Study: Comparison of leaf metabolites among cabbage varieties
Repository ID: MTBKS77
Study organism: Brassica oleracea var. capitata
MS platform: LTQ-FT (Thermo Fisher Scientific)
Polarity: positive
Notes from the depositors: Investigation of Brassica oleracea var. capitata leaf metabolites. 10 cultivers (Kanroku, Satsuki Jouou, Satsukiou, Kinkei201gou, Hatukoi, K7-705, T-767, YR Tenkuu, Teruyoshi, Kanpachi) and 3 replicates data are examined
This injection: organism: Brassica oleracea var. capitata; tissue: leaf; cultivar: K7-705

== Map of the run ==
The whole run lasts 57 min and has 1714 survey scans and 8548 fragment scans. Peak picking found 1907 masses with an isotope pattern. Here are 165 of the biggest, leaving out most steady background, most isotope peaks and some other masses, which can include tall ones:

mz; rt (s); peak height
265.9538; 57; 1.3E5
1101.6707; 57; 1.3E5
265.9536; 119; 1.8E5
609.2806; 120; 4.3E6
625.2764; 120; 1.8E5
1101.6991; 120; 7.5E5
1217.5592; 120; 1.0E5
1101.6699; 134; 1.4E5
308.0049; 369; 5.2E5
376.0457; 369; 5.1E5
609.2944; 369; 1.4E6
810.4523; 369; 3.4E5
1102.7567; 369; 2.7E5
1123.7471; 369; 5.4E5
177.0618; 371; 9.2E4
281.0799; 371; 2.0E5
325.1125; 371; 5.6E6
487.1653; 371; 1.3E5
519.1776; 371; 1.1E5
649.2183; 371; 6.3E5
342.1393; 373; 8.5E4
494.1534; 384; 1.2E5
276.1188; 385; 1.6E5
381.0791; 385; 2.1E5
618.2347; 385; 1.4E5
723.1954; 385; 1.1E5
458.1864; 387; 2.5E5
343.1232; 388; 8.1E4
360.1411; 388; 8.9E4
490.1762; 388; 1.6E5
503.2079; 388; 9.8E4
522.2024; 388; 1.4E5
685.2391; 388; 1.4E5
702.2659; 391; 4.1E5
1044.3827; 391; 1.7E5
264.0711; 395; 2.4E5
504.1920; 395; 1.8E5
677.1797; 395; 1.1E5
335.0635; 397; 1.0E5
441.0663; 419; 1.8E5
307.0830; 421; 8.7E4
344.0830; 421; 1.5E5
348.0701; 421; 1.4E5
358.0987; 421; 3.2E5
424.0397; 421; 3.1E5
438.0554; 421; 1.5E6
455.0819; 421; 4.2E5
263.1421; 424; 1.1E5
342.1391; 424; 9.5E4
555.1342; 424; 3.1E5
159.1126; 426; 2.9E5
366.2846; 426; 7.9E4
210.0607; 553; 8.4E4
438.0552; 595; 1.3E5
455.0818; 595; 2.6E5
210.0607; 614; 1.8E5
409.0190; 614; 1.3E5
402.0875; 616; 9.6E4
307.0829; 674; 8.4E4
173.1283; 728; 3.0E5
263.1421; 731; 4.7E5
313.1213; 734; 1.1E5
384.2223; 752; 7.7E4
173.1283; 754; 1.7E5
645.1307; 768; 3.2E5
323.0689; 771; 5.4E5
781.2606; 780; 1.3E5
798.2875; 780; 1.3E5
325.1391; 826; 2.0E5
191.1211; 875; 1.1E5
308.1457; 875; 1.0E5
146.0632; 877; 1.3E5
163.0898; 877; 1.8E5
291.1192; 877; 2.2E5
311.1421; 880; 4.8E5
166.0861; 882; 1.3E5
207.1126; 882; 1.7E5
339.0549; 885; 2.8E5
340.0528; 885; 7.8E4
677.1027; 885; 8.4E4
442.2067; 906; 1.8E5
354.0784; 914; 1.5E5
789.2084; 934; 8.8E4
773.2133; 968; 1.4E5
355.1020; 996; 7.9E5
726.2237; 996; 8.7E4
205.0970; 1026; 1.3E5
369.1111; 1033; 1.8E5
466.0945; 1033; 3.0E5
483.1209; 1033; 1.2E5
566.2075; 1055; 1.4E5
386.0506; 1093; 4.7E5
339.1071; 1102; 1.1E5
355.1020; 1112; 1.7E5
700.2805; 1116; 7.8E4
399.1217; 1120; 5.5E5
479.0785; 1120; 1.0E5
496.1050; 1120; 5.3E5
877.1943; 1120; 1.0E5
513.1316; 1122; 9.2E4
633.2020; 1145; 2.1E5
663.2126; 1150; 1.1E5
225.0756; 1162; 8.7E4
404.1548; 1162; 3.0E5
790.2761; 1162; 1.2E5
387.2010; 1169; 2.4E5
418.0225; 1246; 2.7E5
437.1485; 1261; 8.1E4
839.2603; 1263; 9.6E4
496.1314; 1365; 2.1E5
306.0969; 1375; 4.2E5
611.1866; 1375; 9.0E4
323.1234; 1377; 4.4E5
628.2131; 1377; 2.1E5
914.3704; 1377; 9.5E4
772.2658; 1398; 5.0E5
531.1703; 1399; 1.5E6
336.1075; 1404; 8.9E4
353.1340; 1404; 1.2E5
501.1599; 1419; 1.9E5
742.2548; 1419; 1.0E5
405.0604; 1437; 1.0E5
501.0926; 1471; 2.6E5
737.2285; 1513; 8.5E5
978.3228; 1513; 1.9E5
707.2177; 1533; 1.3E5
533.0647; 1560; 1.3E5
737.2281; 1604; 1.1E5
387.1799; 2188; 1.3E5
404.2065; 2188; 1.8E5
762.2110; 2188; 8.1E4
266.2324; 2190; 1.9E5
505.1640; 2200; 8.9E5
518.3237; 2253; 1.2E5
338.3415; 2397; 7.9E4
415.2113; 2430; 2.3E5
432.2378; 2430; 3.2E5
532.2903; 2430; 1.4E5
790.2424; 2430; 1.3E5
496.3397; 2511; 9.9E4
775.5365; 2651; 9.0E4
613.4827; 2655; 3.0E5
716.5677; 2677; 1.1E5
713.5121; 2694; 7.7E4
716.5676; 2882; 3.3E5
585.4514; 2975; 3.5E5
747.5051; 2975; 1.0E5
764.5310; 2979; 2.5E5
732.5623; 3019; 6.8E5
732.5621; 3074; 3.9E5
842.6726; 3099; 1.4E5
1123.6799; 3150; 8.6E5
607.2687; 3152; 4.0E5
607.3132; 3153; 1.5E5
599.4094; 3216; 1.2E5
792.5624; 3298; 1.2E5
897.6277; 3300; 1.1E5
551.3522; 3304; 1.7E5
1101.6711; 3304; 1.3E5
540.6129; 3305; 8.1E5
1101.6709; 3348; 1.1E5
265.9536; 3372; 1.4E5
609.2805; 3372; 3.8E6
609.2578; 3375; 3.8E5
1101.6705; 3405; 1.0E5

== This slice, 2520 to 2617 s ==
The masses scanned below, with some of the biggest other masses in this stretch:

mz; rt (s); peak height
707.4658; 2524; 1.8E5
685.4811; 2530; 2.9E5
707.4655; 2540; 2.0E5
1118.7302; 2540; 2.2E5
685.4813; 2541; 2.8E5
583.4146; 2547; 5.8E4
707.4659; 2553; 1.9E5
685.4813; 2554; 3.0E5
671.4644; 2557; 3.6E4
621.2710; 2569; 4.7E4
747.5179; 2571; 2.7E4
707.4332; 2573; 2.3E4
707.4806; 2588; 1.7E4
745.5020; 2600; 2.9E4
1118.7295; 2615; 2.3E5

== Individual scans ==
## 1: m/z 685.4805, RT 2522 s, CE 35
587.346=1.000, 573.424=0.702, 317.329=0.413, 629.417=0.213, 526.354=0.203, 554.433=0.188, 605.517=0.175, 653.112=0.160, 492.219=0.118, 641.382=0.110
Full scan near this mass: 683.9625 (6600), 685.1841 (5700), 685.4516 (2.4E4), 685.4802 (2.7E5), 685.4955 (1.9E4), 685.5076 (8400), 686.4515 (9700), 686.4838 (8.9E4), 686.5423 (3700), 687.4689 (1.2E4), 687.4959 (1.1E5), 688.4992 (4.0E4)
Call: Ion formula probably C38H70O8P+. A better scan would help confirm this. Some main peaks are unassigned, so the spectrum may be mixed.

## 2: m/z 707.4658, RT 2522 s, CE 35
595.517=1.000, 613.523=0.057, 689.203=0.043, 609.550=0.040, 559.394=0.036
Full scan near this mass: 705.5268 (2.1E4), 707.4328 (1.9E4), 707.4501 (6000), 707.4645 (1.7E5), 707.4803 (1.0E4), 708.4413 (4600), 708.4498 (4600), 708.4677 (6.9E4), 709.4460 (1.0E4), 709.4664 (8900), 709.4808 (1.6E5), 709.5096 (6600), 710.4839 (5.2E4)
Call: Ion formula probably C38H69NaO8P+. This ion alone may not settle the call. Some main peaks are unassigned, so the spectrum may be mixed.

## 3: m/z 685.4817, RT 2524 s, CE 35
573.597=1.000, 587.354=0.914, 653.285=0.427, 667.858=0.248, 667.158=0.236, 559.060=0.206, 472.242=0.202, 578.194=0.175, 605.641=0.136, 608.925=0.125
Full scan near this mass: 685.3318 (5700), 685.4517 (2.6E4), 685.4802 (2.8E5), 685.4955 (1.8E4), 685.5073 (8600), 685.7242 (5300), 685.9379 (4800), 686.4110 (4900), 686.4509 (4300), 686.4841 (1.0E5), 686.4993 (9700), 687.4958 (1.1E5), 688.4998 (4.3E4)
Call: Ion formula probably C38H70O8P+. A better scan would help confirm this. Some main peaks are unassigned, so the spectrum may be mixed.

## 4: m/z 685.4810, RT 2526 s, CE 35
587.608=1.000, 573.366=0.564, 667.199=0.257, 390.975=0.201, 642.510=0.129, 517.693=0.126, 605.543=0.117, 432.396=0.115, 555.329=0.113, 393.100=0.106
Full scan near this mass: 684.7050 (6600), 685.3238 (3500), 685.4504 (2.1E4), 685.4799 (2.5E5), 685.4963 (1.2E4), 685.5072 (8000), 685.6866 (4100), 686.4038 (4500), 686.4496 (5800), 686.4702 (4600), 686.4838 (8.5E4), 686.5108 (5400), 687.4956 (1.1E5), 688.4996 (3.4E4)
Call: Ion formula probably C38H70O8P+. A better scan would help confirm this. Some main peaks are unassigned, so the spectrum may be mixed.

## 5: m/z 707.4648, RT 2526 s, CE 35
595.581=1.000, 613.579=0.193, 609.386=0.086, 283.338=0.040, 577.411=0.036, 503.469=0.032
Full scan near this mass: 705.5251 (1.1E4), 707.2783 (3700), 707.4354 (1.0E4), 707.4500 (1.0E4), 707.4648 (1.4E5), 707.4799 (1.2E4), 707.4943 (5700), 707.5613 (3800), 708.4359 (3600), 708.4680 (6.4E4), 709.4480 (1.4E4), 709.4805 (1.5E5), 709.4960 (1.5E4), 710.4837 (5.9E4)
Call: Ion formula probably C38H69NaO8P+. This ion alone may not settle the call. Some main peaks are unassigned, so the spectrum may be mixed.

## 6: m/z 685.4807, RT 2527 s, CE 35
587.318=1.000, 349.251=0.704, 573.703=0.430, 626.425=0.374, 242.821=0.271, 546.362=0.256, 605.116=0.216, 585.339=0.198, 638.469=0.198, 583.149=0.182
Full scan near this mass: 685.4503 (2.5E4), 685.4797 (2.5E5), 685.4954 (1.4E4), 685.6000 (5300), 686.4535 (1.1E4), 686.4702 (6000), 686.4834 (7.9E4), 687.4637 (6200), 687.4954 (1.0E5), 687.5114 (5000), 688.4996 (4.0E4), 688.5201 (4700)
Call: Ion formula probably C38H70O8P+. A better scan would help confirm this. Some main peaks are unassigned, so the spectrum may be mixed.

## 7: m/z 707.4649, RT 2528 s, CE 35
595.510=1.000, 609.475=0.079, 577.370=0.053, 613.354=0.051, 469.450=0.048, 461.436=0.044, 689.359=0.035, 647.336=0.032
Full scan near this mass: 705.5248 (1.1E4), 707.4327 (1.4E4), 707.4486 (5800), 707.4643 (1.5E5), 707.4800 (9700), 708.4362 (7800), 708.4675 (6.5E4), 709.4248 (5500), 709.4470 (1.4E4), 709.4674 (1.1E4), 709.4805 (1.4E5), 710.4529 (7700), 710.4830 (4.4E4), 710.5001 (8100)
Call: Ion formula probably C38H69NaO8P+. This ion alone may not settle the call. Some main peaks are unassigned, so the spectrum may be mixed.

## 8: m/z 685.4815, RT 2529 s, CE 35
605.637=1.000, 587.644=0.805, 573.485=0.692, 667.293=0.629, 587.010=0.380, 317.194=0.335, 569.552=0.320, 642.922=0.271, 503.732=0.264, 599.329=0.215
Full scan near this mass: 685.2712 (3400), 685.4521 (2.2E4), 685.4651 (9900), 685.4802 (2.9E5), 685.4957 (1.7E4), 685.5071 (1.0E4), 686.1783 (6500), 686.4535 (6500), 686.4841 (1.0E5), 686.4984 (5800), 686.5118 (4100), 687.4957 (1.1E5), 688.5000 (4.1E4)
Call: Ion formula probably C38H70O8P+. A better scan would help confirm this. Some main peaks are unassigned, so the spectrum may be mixed.

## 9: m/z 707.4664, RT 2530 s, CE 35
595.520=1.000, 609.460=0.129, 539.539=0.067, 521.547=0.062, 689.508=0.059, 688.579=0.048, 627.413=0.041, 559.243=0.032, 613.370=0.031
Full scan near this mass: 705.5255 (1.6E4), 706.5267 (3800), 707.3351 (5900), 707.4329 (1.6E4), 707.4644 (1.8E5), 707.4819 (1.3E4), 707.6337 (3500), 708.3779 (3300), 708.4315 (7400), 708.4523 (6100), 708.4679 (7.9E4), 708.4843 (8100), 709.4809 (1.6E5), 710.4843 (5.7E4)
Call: Ion formula probably C38H69NaO8P+. This ion alone may not settle the call. Some main peaks are unassigned, so the spectrum may be mixed.

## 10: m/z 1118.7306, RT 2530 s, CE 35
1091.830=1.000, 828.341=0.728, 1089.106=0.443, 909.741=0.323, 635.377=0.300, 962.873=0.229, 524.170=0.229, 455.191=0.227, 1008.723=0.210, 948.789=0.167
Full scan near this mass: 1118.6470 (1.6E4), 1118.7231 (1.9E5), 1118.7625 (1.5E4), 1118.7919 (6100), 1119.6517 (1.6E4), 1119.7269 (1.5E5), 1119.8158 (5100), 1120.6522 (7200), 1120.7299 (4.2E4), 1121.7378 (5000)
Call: Ion formula probably C60H96N9O11+. This ion alone may not settle the call. Some main peaks are unassigned, so the spectrum may be mixed.

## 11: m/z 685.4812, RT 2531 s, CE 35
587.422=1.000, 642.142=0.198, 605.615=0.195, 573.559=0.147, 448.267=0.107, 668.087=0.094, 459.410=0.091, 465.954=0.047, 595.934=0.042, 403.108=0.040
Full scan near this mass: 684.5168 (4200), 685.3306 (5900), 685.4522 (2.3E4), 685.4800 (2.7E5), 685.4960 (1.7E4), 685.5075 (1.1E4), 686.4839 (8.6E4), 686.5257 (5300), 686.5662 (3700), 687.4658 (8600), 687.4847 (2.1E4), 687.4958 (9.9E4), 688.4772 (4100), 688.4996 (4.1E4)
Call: Ion formula probably C38H70O8P+. A better scan would help confirm this. Estimated probability 0.73.
Annotated peaks: 587.422 C36H60O4P+

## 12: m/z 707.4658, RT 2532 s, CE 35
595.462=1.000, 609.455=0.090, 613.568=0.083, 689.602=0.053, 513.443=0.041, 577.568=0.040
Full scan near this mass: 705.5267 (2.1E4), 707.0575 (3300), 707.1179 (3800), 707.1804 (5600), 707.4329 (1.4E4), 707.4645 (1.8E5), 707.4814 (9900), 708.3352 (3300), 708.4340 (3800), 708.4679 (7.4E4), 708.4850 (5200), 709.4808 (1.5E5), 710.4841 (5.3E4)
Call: A weak lead: PA 35:3, C38H69O8P, [M+Na]+. This ion alone may not settle the call. Estimated probability 0.67.

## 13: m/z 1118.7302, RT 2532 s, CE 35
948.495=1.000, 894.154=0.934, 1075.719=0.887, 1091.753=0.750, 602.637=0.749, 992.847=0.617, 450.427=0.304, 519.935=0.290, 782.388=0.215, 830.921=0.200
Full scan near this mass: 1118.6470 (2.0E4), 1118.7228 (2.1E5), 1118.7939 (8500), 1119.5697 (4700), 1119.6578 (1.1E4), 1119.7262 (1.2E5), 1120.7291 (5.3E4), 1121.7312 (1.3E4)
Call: Ion formula probably C60H96N9O11+. This ion alone may not settle the call. Some main peaks are unassigned, so the spectrum may be mixed.

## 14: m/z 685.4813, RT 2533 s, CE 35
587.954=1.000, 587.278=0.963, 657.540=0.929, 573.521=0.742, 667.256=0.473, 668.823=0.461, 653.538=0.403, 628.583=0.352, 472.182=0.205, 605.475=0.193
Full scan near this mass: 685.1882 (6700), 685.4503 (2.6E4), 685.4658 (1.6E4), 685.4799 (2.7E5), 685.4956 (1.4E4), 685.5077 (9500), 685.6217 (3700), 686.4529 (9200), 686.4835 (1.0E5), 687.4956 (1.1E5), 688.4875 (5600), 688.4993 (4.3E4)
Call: Ion formula probably C38H70O8P+. A better scan would help confirm this. Some main peaks are unassigned, so the spectrum may be mixed.

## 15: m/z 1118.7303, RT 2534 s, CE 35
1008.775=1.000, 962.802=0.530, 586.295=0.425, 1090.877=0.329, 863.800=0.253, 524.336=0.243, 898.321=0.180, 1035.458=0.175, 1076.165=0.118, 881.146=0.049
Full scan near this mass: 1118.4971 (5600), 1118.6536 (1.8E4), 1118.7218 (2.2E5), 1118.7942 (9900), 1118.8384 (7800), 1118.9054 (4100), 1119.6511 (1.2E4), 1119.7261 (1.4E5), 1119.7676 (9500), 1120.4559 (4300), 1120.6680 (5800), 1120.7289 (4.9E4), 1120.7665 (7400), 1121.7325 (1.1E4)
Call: Ion formula probably C60H96N9O11+. This ion alone may not settle the call. Some main peaks are unassigned, so the spectrum may be mixed.

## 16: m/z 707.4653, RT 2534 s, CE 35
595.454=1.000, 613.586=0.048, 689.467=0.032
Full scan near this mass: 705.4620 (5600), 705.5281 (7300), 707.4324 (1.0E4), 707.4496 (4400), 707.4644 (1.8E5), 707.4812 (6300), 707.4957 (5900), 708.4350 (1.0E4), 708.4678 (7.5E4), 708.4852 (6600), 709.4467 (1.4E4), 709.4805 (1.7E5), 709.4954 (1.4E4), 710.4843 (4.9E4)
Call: Ion formula probably C38H69NaO8P+. This ion alone may not settle the call.

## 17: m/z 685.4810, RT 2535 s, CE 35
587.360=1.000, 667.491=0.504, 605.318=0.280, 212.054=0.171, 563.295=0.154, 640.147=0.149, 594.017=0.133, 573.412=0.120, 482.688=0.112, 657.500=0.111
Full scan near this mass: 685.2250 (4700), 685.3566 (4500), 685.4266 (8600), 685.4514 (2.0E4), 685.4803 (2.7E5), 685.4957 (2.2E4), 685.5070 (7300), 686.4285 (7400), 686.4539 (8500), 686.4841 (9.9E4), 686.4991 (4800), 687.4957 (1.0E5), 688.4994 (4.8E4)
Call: Ion formula probably C38H70O8P+. A better scan would help confirm this. Some main peaks are unassigned, so the spectrum may be mixed.

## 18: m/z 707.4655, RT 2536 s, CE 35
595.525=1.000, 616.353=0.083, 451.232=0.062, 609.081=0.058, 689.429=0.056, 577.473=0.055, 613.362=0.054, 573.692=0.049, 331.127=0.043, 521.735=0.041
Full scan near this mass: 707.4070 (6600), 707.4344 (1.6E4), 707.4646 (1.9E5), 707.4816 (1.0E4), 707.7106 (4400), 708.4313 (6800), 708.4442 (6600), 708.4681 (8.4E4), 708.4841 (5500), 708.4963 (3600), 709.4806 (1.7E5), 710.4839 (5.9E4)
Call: Ion formula probably C38H69NaO8P+. This ion alone may not settle the call. Some main peaks are unassigned, so the spectrum may be mixed.

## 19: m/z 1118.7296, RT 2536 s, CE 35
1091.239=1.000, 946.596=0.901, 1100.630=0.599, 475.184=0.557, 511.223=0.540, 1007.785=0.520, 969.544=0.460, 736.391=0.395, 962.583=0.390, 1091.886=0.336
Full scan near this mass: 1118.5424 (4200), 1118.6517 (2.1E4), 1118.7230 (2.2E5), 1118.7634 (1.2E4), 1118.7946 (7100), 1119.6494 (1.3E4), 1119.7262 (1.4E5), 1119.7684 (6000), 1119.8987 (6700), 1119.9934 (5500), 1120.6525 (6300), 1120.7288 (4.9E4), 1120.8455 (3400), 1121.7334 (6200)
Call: Ion formula probably C60H96N9O11+. This ion alone may not settle the call. Some main peaks are unassigned, so the spectrum may be mixed.

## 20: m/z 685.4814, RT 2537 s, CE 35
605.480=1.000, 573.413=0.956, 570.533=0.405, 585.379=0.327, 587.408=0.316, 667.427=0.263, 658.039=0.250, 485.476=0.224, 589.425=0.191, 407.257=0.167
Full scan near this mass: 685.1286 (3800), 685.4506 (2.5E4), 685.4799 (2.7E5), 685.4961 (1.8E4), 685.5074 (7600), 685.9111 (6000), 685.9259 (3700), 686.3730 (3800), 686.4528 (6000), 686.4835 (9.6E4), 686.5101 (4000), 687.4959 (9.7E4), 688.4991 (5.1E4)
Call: Ion formula probably C38H70O8P+. A better scan would help confirm this.

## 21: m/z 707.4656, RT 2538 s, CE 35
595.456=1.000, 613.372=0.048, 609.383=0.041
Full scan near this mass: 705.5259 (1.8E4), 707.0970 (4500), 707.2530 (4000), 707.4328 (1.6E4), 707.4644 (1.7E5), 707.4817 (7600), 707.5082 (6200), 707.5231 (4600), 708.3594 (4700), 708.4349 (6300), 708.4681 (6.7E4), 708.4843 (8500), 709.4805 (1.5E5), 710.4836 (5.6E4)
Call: Ion formula probably C38H69NaO8P+. This ion alone may not settle the call.

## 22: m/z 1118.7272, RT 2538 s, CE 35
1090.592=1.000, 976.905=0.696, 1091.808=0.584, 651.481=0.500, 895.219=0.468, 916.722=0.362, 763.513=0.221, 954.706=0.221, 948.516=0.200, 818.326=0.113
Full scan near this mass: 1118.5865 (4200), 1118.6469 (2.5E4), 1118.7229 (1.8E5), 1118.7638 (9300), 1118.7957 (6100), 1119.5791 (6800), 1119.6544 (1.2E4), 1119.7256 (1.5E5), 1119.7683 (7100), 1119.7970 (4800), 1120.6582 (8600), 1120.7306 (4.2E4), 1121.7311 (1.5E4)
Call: Ion formula probably C60H96N9O11+. This ion alone may not settle the call. Some main peaks are unassigned, so the spectrum may be mixed.

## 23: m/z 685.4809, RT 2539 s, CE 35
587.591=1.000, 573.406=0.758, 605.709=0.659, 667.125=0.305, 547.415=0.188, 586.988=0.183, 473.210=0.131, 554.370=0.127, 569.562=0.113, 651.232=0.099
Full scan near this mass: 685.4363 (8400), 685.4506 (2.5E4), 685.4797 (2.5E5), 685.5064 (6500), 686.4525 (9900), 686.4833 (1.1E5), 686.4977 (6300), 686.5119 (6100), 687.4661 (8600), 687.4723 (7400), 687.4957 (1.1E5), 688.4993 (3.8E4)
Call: Ion formula probably C38H70O8P+. A better scan would help confirm this. Some main peaks are unassigned, so the spectrum may be mixed.

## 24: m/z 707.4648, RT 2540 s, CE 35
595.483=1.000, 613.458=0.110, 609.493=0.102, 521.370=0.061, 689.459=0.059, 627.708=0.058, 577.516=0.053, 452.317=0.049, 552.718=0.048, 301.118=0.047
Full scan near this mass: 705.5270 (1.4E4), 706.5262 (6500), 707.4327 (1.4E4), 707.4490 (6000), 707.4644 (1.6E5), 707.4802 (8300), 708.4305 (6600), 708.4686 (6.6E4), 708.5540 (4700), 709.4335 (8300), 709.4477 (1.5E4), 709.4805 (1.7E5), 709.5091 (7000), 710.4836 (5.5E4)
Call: Ion formula probably C38H69NaO8P+. This ion alone may not settle the call.

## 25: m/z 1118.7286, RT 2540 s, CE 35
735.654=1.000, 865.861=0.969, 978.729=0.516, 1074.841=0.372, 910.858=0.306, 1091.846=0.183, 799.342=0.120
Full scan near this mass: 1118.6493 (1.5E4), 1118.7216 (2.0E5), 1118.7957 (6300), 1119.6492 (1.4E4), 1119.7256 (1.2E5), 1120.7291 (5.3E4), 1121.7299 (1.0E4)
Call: Ion formula probably C60H96N9O11+. This ion alone may not settle the call. Some main peaks are unassigned, so the spectrum may be mixed.

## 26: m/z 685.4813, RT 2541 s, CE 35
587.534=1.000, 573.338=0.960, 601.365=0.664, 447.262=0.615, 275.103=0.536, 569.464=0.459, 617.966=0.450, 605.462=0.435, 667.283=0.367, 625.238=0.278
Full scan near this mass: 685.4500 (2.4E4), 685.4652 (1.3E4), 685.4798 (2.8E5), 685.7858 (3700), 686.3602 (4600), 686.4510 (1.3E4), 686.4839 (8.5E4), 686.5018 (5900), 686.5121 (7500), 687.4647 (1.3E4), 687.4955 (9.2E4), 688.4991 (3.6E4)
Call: Ion formula probably C38H70O8P+. A better scan would help confirm this. Some main peaks are unassigned, so the spectrum may be mixed.

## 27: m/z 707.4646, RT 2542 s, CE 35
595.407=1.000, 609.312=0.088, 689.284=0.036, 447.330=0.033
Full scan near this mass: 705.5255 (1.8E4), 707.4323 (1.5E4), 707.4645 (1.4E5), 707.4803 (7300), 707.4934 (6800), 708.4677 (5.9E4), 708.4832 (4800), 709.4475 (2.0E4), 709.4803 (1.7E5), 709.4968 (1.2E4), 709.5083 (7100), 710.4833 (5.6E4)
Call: A weak lead: PA 35:3, C38H69O8P, [M+Na]+. This ion alone may not settle the call. Estimated probability 0.57.

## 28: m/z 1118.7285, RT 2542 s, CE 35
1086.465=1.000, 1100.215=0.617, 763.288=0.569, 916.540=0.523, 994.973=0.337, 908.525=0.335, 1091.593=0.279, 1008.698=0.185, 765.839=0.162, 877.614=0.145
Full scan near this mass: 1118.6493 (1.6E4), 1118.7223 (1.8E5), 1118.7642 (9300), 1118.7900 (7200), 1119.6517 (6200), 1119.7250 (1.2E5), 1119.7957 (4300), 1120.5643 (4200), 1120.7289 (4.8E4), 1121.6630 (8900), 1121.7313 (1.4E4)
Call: Ion formula probably C60H96N9O11+. This ion alone may not settle the call. Some main peaks are unassigned, so the spectrum may be mixed.

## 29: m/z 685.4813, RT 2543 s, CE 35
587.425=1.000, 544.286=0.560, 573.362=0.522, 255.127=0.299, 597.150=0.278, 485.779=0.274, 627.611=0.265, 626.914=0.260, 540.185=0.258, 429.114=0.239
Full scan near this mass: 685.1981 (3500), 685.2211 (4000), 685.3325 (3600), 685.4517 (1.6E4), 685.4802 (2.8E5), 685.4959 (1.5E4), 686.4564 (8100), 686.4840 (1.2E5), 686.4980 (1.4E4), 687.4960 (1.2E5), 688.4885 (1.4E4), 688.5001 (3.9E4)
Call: Ion formula probably C38H70O8P+. A better scan would help confirm this. Some main peaks are unassigned, so the spectrum may be mixed.

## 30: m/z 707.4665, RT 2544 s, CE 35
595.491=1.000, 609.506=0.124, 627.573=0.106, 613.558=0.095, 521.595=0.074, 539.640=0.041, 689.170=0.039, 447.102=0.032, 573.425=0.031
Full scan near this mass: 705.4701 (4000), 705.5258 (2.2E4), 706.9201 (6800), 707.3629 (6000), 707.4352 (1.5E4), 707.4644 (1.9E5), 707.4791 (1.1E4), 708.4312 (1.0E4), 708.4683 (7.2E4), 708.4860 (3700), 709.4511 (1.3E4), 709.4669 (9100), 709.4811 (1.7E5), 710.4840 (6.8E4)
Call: Ion formula probably C38H69NaO8P+. This ion alone may not settle the call.

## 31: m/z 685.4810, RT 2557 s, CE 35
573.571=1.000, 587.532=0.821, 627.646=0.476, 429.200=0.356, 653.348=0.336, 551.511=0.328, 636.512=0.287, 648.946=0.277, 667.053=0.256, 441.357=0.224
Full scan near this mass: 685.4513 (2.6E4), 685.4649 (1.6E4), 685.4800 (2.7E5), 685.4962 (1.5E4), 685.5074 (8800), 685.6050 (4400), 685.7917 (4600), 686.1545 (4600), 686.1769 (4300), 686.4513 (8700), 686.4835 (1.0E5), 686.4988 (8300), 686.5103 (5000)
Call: Ion formula probably C38H70O8P+. A better scan would help confirm this. Some main peaks are unassigned, so the spectrum may be mixed.

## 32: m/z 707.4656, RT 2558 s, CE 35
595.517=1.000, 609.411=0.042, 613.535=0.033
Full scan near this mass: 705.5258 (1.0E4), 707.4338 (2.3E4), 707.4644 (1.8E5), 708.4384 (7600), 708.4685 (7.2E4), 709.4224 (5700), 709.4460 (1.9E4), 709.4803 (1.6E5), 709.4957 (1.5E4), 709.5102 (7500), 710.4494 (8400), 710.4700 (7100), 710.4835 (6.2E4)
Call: Ion formula probably C38H69NaO8P+. This ion alone may not settle the call. Some main peaks are unassigned, so the spectrum may be mixed.

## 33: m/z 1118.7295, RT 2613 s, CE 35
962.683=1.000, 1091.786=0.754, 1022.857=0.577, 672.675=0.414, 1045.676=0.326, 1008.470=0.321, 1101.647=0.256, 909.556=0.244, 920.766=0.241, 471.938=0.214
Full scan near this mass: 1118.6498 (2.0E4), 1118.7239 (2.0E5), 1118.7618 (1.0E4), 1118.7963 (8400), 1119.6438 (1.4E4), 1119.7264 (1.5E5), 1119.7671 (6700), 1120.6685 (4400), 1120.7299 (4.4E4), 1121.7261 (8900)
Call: Ion formula probably C60H96N9O11+. This ion alone may not settle the call. Estimated probability 0.73.

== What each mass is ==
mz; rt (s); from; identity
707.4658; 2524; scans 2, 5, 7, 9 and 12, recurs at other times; tentatively PA 35:3, C38H69O8P [M+Na]+ (perhaps background, or a peak's tail)
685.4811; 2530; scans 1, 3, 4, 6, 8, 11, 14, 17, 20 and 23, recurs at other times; tentatively C38H70O8P+ (the spectrum may be mixed) (perhaps background, or a peak's tail)
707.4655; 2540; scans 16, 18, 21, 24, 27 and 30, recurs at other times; tentatively PA 35:3, C38H69O8P [M+Na]+ (perhaps background, or a peak's tail)
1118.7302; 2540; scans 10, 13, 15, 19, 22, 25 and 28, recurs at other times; tentatively C60H96N9O11+ (the spectrum may be mixed) (perhaps background, or a peak's tail)
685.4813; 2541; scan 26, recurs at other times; tentatively C38H70O8P+ (the spectrum may be mixed) (perhaps background, or a peak's tail)
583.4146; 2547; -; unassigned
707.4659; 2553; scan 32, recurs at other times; tentatively C38H69NaO8P+ (the spectrum may be mixed) (perhaps background, or a peak's tail)
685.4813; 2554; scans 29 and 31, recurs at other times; tentatively C38H70O8P+ (the spectrum may be mixed) (perhaps background, or a peak's tail)
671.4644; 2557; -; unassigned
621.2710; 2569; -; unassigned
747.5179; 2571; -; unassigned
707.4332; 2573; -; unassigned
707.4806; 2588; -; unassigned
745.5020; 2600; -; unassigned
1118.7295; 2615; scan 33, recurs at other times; tentatively C60H96N9O11+ (perhaps background, or a peak's tail)